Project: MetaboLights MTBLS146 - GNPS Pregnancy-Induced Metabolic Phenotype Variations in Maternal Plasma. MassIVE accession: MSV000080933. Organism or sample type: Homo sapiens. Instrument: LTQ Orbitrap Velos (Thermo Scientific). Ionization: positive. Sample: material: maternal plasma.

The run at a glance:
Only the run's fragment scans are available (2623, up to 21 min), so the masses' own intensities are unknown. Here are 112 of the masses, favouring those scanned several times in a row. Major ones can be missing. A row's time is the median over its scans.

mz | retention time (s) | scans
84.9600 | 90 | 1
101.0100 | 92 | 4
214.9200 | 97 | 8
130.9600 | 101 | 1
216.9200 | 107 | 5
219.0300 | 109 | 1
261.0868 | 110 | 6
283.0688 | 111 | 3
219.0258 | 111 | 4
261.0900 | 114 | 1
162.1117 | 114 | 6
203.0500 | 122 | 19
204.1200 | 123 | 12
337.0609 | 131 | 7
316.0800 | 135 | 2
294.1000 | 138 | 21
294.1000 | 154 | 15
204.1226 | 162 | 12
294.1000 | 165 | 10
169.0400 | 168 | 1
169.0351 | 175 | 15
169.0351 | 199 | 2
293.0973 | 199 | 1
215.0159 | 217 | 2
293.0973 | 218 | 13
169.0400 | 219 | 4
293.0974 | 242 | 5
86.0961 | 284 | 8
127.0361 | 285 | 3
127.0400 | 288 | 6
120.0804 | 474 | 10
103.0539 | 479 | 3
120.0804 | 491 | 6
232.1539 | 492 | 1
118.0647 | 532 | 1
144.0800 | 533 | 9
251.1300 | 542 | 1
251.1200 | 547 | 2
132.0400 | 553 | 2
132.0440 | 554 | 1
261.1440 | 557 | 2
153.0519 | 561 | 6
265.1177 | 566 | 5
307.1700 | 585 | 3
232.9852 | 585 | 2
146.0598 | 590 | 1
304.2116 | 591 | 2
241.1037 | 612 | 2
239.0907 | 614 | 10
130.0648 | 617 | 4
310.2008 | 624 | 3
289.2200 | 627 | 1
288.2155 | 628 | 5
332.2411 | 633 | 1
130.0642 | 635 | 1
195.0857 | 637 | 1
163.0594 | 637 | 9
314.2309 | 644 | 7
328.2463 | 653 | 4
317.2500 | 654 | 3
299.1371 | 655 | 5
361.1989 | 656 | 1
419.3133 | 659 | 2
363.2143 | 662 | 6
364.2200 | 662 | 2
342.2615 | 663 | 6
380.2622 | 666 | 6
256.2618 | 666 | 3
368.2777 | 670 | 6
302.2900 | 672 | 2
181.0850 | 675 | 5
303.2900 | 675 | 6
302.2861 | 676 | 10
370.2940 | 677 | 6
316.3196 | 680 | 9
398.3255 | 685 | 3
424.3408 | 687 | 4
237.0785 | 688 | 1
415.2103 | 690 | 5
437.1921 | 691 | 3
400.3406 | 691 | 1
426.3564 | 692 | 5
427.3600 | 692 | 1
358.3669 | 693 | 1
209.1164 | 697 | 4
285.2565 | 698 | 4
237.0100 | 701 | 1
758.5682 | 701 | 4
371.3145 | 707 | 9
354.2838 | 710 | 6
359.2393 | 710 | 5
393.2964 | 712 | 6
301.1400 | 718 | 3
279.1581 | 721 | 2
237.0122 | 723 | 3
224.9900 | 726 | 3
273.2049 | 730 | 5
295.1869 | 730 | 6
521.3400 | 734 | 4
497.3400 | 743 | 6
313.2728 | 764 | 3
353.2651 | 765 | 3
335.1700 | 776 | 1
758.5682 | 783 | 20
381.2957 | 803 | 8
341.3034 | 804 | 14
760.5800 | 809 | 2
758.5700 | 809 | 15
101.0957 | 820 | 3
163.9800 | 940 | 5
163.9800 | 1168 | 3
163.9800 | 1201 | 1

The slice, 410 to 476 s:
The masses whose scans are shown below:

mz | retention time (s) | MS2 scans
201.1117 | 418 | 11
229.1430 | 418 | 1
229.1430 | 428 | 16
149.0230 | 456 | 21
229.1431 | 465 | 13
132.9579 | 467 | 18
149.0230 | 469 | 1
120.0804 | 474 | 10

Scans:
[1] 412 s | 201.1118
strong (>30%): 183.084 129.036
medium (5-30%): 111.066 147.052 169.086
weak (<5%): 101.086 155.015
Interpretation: Ion formula probably C10H17O4+. This scan alone may not settle the call. Some main peaks are unassigned, so the spectrum may be mixed.

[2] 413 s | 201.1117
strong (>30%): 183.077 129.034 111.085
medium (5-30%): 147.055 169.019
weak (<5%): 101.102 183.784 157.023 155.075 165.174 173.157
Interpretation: Ion formula probably C10H17O4+. This scan alone may not settle the call. Some main peaks are unassigned, so the spectrum may be mixed.

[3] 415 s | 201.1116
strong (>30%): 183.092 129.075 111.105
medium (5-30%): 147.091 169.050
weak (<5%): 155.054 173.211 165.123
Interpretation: Ion formula probably C10H17O4+. This scan alone may not settle the call. Some main peaks are unassigned, so the spectrum may be mixed.

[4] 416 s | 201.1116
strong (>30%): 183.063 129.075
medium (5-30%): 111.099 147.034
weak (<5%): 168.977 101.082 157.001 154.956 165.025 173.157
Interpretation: Ion formula probably C10H17O4+. This scan alone may not settle the call. Some main peaks are unassigned, so the spectrum may be mixed.

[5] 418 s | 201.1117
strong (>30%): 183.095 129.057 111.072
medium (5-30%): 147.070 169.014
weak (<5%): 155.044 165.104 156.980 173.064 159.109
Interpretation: Ion formula probably C10H17O4+. This scan alone may not settle the call. Some main peaks are unassigned, so the spectrum may be mixed.

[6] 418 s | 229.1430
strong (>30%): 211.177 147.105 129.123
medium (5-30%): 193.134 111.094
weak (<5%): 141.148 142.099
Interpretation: Ion formula probably C12H21O4+. This scan alone may not settle the call. Some main peaks are unassigned, so the spectrum may be mixed.

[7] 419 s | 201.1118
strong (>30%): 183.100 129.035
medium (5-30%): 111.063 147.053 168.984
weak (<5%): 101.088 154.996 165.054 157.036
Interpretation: Ion formula probably C10H17O4+. This scan alone may not settle the call. Some main peaks are unassigned, so the spectrum may be mixed.

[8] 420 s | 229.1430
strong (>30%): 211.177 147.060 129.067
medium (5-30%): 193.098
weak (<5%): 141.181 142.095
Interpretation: The ion is C12H21O4+. This scan alone may not settle the call. Some main peaks are unassigned, so the spectrum may be mixed.

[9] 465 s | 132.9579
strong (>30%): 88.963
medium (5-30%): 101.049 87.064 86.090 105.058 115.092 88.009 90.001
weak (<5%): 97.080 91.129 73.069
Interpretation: Likely inorganic or metal-containing ion. This scan alone may not settle the call. (p = 0.67)

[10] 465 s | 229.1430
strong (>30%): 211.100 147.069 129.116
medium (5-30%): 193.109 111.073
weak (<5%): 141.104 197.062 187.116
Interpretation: The ion is C12H21O4+. This scan alone may not settle the call. Some main peaks are unassigned, so the spectrum may be mixed.

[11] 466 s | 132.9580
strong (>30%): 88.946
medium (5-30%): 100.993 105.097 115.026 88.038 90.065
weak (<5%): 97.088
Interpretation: Likely inorganic or metal-containing ion. This scan alone may not settle the call. (p = 0.67)

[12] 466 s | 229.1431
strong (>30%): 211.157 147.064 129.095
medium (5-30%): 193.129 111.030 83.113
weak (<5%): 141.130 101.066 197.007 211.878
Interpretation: The ion is C12H21O4+. This scan alone may not settle the call. Some main peaks are unassigned, so the spectrum may be mixed.

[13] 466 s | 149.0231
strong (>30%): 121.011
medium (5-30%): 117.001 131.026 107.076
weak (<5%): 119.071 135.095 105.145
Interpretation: Ion formula probably C8H5O3+. This scan alone may not settle the call. Some main peaks are unassigned, so the spectrum may be mixed.

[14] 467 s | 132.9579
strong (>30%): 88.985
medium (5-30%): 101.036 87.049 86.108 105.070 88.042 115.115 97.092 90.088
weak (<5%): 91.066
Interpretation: Likely inorganic or metal-containing ion. This scan alone may not settle the call. (p = 0.60)

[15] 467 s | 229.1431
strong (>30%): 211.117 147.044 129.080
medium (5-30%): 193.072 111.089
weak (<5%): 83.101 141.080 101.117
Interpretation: The ion is C12H21O4+. This scan alone may not settle the call. Some main peaks are unassigned, so the spectrum may be mixed.

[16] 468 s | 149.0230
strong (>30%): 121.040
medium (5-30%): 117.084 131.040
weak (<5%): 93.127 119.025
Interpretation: Ion formula probably C8H5O3+. This scan alone may not settle the call. Some main peaks are unassigned, so the spectrum may be mixed.

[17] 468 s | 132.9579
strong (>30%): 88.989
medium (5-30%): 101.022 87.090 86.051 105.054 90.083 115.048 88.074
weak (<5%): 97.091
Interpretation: Likely inorganic or metal-containing ion. This scan alone may not settle the call. (p = 0.70)

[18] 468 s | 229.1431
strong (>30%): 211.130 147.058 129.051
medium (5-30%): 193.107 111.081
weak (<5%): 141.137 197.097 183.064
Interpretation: Ion formula probably C12H21O4+. This scan alone may not settle the call.

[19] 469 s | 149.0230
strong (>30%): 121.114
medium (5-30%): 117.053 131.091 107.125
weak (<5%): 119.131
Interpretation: Ion formula probably C8H5O3+. This scan alone may not settle the call. Some main peaks are unassigned, so the spectrum may be mixed.

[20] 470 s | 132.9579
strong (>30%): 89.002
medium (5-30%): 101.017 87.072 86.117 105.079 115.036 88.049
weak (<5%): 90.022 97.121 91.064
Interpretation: Likely inorganic or metal-containing ion. This scan alone may not settle the call. (p = 0.66)

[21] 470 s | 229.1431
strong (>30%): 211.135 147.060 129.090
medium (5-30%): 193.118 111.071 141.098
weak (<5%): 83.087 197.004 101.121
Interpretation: Likely formula C12H20O4 ([M+H]+, ion C12H21O4+). This scan alone may not settle the call. (p = 0.70).
Assigned peaks:
  m/z 129.090 C7H13O2+
  m/z 211.135 C12H19O3+

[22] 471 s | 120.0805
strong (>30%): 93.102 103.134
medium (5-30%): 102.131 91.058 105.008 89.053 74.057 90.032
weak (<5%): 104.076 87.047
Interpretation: Ion formula probably C8H10N+. This scan alone may not settle the call. Some main peaks are unassigned, so the spectrum may be mixed.

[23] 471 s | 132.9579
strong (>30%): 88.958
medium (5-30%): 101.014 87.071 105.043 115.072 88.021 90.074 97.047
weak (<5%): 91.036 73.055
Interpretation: Likely inorganic or metal-containing ion. This scan alone may not settle the call. (p = 0.67)

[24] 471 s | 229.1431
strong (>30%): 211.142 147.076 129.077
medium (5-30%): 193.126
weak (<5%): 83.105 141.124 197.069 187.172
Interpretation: Ion formula probably C12H21O4+. This scan alone may not settle the call. Some main peaks are unassigned, so the spectrum may be mixed.

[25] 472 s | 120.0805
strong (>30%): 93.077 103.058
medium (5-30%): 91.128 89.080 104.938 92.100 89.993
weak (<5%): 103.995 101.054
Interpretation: The ion is C8H10N+. This scan alone may not settle the call. Some main peaks are unassigned, so the spectrum may be mixed.

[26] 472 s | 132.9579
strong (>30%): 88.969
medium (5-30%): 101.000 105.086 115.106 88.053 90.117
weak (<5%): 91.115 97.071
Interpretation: Likely inorganic or metal-containing ion. This scan alone may not settle the call. (p = 0.71)

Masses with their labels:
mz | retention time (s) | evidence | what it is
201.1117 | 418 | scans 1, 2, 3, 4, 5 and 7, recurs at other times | tentatively C10H17O4+ (the spectrum may be mixed) (perhaps background, or a peak's tail)
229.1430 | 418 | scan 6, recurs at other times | tentatively C12H21O4+ (the spectrum may be mixed) (perhaps background, or a peak's tail)
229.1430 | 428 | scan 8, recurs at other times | probably C12H21O4+ (the spectrum may be mixed) (perhaps background, or a peak's tail)
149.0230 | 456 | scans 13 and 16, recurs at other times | tentatively C8H5O3+ (the spectrum may be mixed) (perhaps background, or a peak's tail)
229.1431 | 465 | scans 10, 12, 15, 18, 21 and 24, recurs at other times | probably C12H20O4 [M+H]+ (perhaps background, or a peak's tail)
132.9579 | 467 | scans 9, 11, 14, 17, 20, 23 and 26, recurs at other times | probably an inorganic or metal-containing ion (perhaps background, or a peak's tail)
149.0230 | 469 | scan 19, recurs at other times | tentatively C8H5O3+ (the spectrum may be mixed) (perhaps background, or a peak's tail)
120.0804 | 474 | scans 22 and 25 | tentatively C8H10N+ (the spectrum may be mixed)